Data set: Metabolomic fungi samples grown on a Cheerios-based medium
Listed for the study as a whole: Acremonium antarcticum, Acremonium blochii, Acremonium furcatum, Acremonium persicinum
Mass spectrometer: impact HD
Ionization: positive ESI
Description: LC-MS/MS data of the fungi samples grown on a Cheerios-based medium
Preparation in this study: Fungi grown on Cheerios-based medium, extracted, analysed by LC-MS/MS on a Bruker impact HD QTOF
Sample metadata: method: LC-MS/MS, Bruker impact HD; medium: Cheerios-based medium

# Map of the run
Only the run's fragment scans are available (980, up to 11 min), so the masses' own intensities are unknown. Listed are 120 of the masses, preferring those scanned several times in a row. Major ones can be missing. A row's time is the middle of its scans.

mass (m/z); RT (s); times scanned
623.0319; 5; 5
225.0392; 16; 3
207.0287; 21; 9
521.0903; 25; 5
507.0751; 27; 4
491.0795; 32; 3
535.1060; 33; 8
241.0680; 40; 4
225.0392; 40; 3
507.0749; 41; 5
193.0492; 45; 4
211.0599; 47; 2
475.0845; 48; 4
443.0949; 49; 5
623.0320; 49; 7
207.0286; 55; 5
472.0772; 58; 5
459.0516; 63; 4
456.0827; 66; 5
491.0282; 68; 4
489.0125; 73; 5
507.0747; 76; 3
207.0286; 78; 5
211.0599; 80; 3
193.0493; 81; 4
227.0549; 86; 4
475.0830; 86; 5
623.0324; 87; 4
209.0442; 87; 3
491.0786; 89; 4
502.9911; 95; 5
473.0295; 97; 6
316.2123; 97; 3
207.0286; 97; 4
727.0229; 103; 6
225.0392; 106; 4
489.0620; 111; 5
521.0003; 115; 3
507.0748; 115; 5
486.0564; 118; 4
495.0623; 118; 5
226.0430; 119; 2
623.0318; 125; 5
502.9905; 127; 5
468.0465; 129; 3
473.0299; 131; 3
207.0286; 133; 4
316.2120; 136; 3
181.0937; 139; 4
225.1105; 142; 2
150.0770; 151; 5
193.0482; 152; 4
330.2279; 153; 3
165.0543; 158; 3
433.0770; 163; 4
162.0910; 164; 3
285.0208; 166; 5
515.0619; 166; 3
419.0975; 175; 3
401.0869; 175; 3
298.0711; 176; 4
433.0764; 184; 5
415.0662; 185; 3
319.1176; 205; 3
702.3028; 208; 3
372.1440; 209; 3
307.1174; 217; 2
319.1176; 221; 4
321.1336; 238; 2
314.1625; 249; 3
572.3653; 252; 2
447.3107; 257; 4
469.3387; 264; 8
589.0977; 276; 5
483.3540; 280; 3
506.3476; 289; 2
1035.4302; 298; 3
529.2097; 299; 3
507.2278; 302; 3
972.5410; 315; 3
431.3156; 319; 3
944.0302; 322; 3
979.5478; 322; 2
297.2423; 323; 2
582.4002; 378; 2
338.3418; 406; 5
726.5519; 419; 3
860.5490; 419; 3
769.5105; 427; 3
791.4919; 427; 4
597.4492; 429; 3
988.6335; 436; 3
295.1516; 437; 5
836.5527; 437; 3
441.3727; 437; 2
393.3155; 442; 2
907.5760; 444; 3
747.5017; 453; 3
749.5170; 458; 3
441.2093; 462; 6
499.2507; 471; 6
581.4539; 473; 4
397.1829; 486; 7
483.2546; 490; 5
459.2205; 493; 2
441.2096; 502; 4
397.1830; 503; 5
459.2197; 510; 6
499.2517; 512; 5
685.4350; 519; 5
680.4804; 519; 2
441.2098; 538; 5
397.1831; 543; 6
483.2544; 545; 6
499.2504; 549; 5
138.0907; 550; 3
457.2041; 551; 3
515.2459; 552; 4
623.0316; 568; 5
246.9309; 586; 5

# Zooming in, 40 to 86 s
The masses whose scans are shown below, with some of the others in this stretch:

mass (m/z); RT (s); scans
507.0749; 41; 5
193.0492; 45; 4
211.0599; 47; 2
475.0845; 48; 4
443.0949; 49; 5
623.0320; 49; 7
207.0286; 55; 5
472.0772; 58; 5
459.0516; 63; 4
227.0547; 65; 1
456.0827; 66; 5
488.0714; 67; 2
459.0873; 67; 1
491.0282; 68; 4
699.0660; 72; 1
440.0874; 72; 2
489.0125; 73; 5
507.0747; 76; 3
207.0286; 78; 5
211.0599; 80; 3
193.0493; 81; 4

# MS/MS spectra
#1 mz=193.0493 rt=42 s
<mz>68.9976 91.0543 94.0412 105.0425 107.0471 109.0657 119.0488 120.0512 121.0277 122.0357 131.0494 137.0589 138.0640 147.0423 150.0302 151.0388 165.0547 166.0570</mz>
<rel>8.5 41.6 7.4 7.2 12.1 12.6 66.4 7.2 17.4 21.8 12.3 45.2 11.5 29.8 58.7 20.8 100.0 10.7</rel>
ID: Likely formula C10H8O4 ([M+H]+, ion C10H9O4+). (p = 0.71).
Peak formulas, by exact mass: m/z 165.0547 C9H9O3+ loss of CO; m/z 151.0388 C8H7O3+ loss of C2H2O; m/z 150.0302 C8H6O3+•; m/z 137.0589 C8H9O2+ loss of C2O2; m/z 131.0494 C9H7O+ loss of CH2O3; m/z 122.0357 C7H6O2+•; m/z 121.0277 C7H5O2+ loss of C3H4O2; m/z 119.0488 C8H7O+ loss of C2H2O3; m/z 91.0543 C7H7+ loss of C3H2O4; m/z 68.9976 C3HO2+ loss of C7H8O2

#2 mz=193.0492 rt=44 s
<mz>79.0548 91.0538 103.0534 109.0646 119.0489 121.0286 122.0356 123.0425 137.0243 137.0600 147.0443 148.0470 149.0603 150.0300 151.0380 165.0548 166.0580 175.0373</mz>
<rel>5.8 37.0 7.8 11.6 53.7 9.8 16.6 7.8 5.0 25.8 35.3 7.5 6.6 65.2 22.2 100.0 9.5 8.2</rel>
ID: Likely formula C10H8O4 ([M+H]+, ion C10H9O4+). (p = 0.72).
Peak formulas, by exact mass: m/z 165.0548 C9H9O3+ loss of CO; m/z 151.0380 C8H7O3+ loss of C2H2O; m/z 150.0300 C8H6O3+•; m/z 149.0603 C9H9O2+ loss of CO2; m/z 147.0443 C9H7O2+ loss of CH2O2; m/z 137.0600 C8H9O2+ loss of C2O2; m/z 122.0356 C7H6O2+•; m/z 121.0286 C7H5O2+ loss of C3H4O2; m/z 119.0489 C8H7O+ loss of C2H2O3; m/z 109.0646 C7H9O+ loss of C3O3; m/z 103.0534 C8H7+ loss of C2H2O4; m/z 91.0538 C7H7+ loss of C3H2O4; m/z 79.0548 C6H7+ loss of C4H2O4

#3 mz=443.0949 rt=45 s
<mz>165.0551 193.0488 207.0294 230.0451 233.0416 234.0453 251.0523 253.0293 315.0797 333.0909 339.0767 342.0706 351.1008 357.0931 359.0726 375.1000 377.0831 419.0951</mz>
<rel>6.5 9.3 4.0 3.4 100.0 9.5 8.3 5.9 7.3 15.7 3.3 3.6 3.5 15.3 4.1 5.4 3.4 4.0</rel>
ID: The ion is C20H20NaO10+. (p = 0.99).
Peak formulas, by exact mass: m/z 359.0726 C16H16NaO8+ loss of C4H4O2; m/z 357.0931 C17H18NaO7+ loss of C3H2O3; m/z 251.0523 C10H12NaO6+ loss of C10H8O4; m/z 233.0416 C10H10NaO5+; m/z 193.0488 C10H9O4+; m/z 165.0551 C9H9O3+

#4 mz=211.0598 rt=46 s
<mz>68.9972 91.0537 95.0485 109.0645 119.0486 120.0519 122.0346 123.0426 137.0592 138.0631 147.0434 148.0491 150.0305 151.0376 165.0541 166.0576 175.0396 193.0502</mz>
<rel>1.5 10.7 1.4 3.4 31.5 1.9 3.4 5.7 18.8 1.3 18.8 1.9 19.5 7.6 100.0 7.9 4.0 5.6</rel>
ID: Likely formula C10H10O5 ([M+H]+, ion C10H11O5+). (p = 1.00). Likely class: Benzene and substituted derivatives.
Peak formulas, by exact mass: m/z 165.0541 C9H9O3+ loss of CH2O2; m/z 151.0376 C8H7O3+ loss of C2H4O2; m/z 150.0305 C8H6O3+•; m/z 147.0434 C9H7O2+ loss of CH2O2 + H2O; m/z 137.0592 C8H9O2+ loss of C2H2O3; m/z 119.0486 C8H7O+ loss of C2H4O4; m/z 91.0537 C7H7+ loss of C3H4O5

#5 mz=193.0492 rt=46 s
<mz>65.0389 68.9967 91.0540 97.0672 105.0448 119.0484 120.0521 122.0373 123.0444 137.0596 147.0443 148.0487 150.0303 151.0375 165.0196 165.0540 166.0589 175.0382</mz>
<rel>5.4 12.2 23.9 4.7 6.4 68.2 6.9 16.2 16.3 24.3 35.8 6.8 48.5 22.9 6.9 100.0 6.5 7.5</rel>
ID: Elutes with scan 4, and the two masses fit one molecule, C10H10O5, as [M+H]+ there and [M+H-H2O]+ here. The ion is then C10H9O4+.
Peak formulas, by exact mass: m/z 175.0382 C10H7O3+ loss of H2O; m/z 165.0540 C9H9O3+ loss of CO; m/z 150.0303 C8H6O3+•; m/z 147.0443 C9H7O2+ loss of CH2O2; m/z 137.0596 C8H9O2+ loss of C2O2; m/z 123.0444 C7H7O2+ loss of C3H2O2; m/z 119.0484 C8H7O+ loss of C2H2O3; m/z 91.0540 C7H7+ loss of C3H2O4; m/z 68.9967 C3HO2+ loss of C7H8O2; m/z 65.0389 C5H5+ loss of C5H4O4

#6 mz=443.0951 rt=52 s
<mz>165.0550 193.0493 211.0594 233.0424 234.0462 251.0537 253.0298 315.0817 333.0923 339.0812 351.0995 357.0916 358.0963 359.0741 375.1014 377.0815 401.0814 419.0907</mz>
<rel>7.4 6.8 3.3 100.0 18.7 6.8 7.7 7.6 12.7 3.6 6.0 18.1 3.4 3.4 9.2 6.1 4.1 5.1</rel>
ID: Elutes with scan 4, and the two masses fit one molecule, C10H10O5, as [M+H]+ there and [2M+Na]+ here. The ion is then C20H20NaO10+.

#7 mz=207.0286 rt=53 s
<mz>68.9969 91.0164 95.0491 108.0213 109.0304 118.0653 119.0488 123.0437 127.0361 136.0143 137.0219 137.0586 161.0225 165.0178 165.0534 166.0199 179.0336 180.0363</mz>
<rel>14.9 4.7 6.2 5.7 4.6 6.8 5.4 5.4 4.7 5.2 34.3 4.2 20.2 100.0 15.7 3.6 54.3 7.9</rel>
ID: Ion formula probably C10H7O5+. The call may need more than this one scan. (p = 0.78).
Peak formulas, by exact mass: m/z 179.0336 C9H7O4+ loss of CO; m/z 165.0178 C8H5O4+ loss of C2H2O; m/z 161.0225 C9H5O3+ loss of CH2O2; m/z 123.0437 C7H7O2+ loss of C3O3; m/z 119.0488 C8H7O+ loss of C2O4; m/z 68.9969 C3HO2+ loss of C7H6O3
Ranked candidates for C10H6O5 [M+H]+: 2,5,7-Trihydroxy-1,4-naphthoquinone, O=C1C(O)=CC(=O)c2c(O)cc(O)cc21 0.11; 5,8-dihydroxynaphthalene-1,2,4-trione, O=C1CC(=O)c2c(O)ccc(O)c2C1=O 0.10; 4,6,8-trihydroxynaphthalene-1,2-dione, O=C1C=C(O)c2cc(O)cc(O)c2C1=O 0.07; other 0.72

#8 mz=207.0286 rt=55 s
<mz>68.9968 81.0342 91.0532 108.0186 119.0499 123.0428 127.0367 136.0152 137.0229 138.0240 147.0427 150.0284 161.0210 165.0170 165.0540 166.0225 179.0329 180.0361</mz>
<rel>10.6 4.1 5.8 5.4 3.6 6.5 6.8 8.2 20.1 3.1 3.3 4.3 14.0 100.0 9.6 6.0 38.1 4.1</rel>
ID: Ion formula probably C10H7O5+. The call may need more than this one scan. (p = 0.83).
Peak formulas, by exact mass: m/z 179.0329 C9H7O4+ loss of CO; m/z 165.0170 C8H5O4+ loss of C2H2O; m/z 137.0229 C7H5O3+ loss of C3H2O2; m/z 123.0428 C7H7O2+ loss of C3O3; m/z 91.0532 C7H7+ loss of C3O5; m/z 68.9968 C3HO2+ loss of C7H6O3
Ranked candidates for C10H6O5 [M+H]+: 2,5,7-Trihydroxy-1,4-naphthoquinone, O=C1C(O)=CC(=O)c2c(O)cc(O)cc21 0.11; 5,8-dihydroxynaphthalene-1,2,4-trione, O=C1CC(=O)c2c(O)ccc(O)c2C1=O 0.10; 4,6,8-trihydroxynaphthalene-1,2-dione, O=C1C=C(O)c2cc(O)cc(O)c2C1=O 0.07; other 0.72

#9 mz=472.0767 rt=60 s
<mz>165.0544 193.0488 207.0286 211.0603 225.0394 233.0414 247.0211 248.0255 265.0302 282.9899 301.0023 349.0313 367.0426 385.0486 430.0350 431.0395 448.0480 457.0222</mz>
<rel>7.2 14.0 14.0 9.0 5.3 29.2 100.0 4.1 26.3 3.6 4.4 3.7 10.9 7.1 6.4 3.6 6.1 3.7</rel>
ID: No formula scored well. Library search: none.

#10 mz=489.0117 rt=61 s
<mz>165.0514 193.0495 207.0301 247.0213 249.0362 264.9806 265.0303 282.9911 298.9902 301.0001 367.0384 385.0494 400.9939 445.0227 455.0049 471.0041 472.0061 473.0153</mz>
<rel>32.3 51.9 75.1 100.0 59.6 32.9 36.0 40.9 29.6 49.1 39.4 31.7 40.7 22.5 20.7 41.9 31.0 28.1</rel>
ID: Likely metal adduct ion. (p = 0.60)

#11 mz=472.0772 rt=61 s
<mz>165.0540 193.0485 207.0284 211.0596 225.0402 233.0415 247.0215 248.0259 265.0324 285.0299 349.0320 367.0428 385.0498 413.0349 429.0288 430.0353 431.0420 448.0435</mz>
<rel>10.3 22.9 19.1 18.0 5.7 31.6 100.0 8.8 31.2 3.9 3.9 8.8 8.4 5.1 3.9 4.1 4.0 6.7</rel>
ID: No formula scored well. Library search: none.

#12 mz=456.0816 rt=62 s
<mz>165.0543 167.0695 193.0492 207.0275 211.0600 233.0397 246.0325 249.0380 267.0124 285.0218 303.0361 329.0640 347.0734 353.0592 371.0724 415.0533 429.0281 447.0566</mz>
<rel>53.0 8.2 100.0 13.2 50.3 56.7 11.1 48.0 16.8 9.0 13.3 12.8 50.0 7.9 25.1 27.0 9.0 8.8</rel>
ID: No formula scored well. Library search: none.

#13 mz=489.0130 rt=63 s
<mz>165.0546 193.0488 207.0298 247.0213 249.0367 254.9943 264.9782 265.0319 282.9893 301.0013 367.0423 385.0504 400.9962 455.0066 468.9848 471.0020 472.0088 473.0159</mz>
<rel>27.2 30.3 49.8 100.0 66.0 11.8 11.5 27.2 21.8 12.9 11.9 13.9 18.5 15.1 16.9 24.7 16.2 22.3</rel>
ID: Likely metal adduct ion. (p = 0.60)

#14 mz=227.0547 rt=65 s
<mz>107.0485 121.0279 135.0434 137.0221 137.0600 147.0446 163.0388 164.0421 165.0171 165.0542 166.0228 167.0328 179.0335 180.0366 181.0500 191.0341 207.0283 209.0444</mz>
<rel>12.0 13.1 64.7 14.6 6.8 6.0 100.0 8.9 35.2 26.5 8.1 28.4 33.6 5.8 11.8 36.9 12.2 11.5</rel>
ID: Likely formula C10H10O6 ([M+H]+, ion C10H11O6+). (p = 0.99).
Peak formulas, by exact mass: m/z 209.0444 C10H9O5+ loss of H2O; m/z 191.0341 C10H7O4+ loss of 2 H2O; m/z 181.0500 C9H9O4+ loss of CH2O2; m/z 179.0335 C9H7O4+ loss of CH4O2; m/z 167.0328 C8H7O4+ loss of C2H4O2; m/z 165.0542 C9H9O3+ loss of CH2O3; m/z 165.0171 C8H5O4+ loss of C2H6O2; m/z 163.0388 C9H7O3+ loss of CH2O2 + H2O; m/z 147.0446 C9H7O2+ loss of CH4O4; m/z 137.0600 C8H9O2+ loss of C2H2O4; m/z 137.0221 C7H5O3+ loss of C3H6O3; m/z 135.0434 C8H7O2+ loss of C2H4O4; m/z 121.0279 C7H5O2+ loss of C3H6O4; m/z 107.0485 C7H7O+ loss of C3H4O5

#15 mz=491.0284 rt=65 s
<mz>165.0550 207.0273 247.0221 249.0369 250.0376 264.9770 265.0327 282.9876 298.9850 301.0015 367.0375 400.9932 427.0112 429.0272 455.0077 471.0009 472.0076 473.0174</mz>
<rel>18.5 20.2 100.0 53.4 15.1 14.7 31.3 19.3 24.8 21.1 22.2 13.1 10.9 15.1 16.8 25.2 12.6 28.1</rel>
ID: Precursor loses H2O to 473.0174, CH2O2 + H2O to 427.0112. No formula scored well. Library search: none.

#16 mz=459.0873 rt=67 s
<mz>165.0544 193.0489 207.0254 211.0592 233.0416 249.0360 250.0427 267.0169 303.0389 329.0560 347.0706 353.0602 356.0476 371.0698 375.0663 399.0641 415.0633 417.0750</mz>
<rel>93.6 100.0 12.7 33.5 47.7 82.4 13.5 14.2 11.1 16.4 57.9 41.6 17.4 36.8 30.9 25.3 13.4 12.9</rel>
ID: Precursor loses C2H2O to 417.0750, C2H4O2 to 399.0641. Formula candidates: C24H20NaO6S+ 0.10. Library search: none.

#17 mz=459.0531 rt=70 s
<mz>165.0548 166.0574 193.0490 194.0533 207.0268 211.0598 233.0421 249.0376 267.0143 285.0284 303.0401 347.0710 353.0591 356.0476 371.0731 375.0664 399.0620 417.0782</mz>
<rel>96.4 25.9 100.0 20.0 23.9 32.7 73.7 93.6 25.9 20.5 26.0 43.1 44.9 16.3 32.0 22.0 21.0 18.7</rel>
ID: Formula candidates: C14H21N4NaO6PS2+ 0.11. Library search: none.

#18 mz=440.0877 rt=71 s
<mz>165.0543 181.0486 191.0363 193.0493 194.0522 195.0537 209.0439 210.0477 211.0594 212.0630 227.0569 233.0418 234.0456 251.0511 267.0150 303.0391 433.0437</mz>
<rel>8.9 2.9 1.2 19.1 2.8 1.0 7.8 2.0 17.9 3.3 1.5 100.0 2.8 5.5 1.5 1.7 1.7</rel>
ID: No formula scored well. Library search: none.

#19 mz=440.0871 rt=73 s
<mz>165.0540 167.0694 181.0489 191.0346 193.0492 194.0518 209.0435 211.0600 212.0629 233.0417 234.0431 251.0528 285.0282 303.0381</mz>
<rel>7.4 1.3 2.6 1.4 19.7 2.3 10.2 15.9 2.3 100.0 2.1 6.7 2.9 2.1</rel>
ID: No formula scored well. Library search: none.

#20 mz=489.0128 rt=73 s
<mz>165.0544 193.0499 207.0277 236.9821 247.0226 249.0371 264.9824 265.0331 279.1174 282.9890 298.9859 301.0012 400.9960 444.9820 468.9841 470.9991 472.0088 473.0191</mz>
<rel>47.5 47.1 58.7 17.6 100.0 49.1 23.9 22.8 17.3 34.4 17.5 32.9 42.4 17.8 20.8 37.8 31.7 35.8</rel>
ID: Likely metal adduct ion. (p = 0.60)

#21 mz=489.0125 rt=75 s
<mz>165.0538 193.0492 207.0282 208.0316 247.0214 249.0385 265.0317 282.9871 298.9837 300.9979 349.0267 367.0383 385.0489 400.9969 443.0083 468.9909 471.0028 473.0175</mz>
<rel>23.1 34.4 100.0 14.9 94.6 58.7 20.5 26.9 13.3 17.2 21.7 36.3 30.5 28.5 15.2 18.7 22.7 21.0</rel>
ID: Likely metal adduct ion. (p = 0.60)

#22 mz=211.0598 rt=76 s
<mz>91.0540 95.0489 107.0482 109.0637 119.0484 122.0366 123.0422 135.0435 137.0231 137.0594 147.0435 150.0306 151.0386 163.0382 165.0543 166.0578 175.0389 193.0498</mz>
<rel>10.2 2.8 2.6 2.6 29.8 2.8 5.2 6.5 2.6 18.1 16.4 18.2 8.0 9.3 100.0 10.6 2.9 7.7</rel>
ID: The ion is C10H11O5+. (p = 1.00). Likely class: Benzene and substituted derivatives.
Peak formulas, by exact mass: m/z 193.0498 C10H9O4+ loss of H2O; m/z 165.0543 C9H9O3+ loss of CH2O2; m/z 163.0382 C9H7O3+ loss of CH4O2; m/z 151.0386 C8H7O3+ loss of C2H4O2; m/z 150.0306 C8H6O3+•; m/z 147.0435 C9H7O2+ loss of CH2O2 + H2O; m/z 137.0594 C8H9O2+ loss of C2H2O3; m/z 135.0435 C8H7O2+ loss of C2H4O3; m/z 119.0484 C8H7O+ loss of C2H4O4; m/z 91.0540 C7H7+ loss of C3H4O5

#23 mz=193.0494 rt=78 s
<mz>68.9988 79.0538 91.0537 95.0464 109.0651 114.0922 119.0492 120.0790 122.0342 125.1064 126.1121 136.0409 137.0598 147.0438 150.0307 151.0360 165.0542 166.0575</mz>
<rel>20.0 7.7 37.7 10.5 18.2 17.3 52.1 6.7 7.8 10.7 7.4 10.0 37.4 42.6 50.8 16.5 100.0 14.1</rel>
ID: Likely formula C10H8O4 ([M+H]+, ion C10H9O4+). (p = 0.71).
Peak formulas, by exact mass: m/z 165.0542 C9H9O3+ loss of CO; m/z 150.0307 C8H6O3+•; m/z 147.0438 C9H7O2+ loss of CH2O2; m/z 137.0598 C8H9O2+ loss of C2O2; m/z 119.0492 C8H7O+ loss of C2H2O3; m/z 109.0651 C7H9O+ loss of C3O3; m/z 91.0537 C7H7+ loss of C3H2O4; m/z 79.0538 C6H7+ loss of C4H2O4

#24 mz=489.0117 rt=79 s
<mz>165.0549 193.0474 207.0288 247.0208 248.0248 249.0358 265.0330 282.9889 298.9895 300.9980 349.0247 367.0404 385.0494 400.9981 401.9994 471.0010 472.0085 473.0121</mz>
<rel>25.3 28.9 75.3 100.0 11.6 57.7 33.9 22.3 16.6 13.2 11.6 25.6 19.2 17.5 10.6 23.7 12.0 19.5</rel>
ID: Likely metal adduct ion. (p = 0.60)

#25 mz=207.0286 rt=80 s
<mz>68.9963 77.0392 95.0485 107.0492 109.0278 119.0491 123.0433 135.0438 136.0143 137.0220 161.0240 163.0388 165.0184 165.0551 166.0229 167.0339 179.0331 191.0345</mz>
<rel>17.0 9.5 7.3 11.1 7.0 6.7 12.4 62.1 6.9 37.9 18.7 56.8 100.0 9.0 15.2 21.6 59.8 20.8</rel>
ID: The ion is C10H7O5+. (p = 1.00).
Peak formulas, by exact mass: m/z 179.0331 C9H7O4+ loss of CO; m/z 165.0184 C8H5O4+ loss of C2H2O; m/z 163.0388 C9H7O3+ loss of CO2; m/z 137.0220 C7H5O3+ loss of C3H2O2; m/z 135.0438 C8H7O2+ loss of C2O3; m/z 123.0433 C7H7O2+ loss of C3O3; m/z 119.0491 C8H7O+ loss of C2O4; m/z 109.0278 C6H5O2+ loss of C4H2O3; m/z 107.0492 C7H7O+ loss of C3O4; m/z 77.0392 C6H5+ loss of C4H2O5; m/z 68.9963 C3HO2+ loss of C7H6O3
Ranked candidates for C10H6O5 [M+H]+: 2,5,7-Trihydroxy-1,4-naphthoquinone, O=C1C(O)=CC(=O)c2c(O)cc(O)cc21 0.15; 5,8-dihydroxynaphthalene-1,2,4-trione, O=C1CC(=O)c2c(O)ccc(O)c2C1=O 0.14; 4,6,8-trihydroxynaphthalene-1,2-dione, O=C1C=C(O)c2cc(O)cc(O)c2C1=O 0.09; other 0.62

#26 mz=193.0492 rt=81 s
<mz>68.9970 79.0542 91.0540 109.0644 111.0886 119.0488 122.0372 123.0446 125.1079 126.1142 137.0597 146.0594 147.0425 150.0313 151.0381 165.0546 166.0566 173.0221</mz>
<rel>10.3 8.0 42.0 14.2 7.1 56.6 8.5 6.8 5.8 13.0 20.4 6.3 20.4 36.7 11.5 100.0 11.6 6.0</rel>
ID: Likely formula C10H8O4 ([M+H]+, ion C10H9O4+). (p = 0.71).
Peak formulas, by exact mass: m/z 165.0546 C9H9O3+ loss of CO; m/z 151.0381 C8H7O3+ loss of C2H2O; m/z 150.0313 C8H6O3+•; m/z 137.0597 C8H9O2+ loss of C2O2; m/z 123.0446 C7H7O2+ loss of C3H2O2; m/z 119.0488 C8H7O+ loss of C2H2O3; m/z 109.0644 C7H9O+ loss of C3O3; m/z 91.0540 C7H7+ loss of C3H2O4; m/z 79.0542 C6H7+ loss of C4H2O4; m/z 68.9970 C3HO2+ loss of C7H8O2

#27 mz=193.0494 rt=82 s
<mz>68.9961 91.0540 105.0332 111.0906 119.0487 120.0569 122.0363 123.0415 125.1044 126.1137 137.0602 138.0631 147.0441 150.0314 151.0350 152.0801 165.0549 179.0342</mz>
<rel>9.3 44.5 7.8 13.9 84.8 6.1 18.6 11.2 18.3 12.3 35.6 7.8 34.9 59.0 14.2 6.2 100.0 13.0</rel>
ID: Likely formula C10H8O4 ([M+H]+, ion C10H9O4+). (p = 0.72).
Peak formulas, by exact mass: m/z 179.0342 C9H7O4+ loss of CH2; m/z 165.0549 C9H9O3+ loss of CO; m/z 150.0314 C8H6O3+•; m/z 147.0441 C9H7O2+ loss of CH2O2; m/z 137.0602 C8H9O2+ loss of C2O2; m/z 122.0363 C7H6O2+•; m/z 119.0487 C8H7O+ loss of C2H2O3; m/z 105.0332 C7H5O+ loss of C3H4O3; m/z 91.0540 C7H7+ loss of C3H2O4; m/z 68.9961 C3HO2+ loss of C7H8O2

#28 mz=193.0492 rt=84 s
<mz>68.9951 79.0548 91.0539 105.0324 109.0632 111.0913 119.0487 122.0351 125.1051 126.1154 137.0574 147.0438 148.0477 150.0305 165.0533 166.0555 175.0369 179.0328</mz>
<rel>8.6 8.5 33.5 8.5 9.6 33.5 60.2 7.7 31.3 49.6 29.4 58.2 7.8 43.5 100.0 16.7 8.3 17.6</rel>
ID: The ion is C10H9O4+. Another ion of the same compound would help confirm this. (p = 0.98).
Peak formulas, by exact mass: m/z 179.0328 C9H7O4+ loss of CH2; m/z 165.0533 C9H9O3+ loss of CO; m/z 150.0305 C8H6O3+•; m/z 147.0438 C9H7O2+ loss of CH2O2; m/z 119.0487 C8H7O+ loss of C2H2O3; m/z 105.0324 C7H5O+ loss of C3H4O3; m/z 91.0539 C7H7+ loss of C3H2O4; m/z 79.0548 C6H7+ loss of C4H2O4

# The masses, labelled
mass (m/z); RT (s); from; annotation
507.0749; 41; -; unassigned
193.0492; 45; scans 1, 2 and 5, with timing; probably [M+H-H2O]+ of the molecule that gives 211.0599 (C10H10O5)
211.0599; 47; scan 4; probably C10H10O5 [M+H]+
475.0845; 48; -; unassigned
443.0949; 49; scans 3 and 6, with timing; probably [2M+Na]+ of the molecule that gives 211.0599 (C10H10O5)
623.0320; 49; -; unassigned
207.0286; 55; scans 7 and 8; tentatively C10H7O5+
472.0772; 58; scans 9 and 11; unassigned
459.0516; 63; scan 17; unassigned
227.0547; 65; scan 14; probably C10H10O6 [M+H]+
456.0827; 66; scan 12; unassigned
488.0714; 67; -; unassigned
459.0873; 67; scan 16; unassigned
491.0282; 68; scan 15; unassigned
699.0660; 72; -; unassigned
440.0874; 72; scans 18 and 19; unassigned
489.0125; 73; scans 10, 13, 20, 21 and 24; probably a metal adduct ion
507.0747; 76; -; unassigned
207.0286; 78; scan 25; C10H7O5+
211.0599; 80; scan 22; C10H11O5+
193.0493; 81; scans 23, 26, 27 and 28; probably C10H8O4 [M+H]+

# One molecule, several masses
- At 47 s, 3 masses probably come from one molecule, C10H10O5: 211.0599 [M+H]+, 193.0492 [M+H-H2O]+ and 443.0949 [2M+Na]+.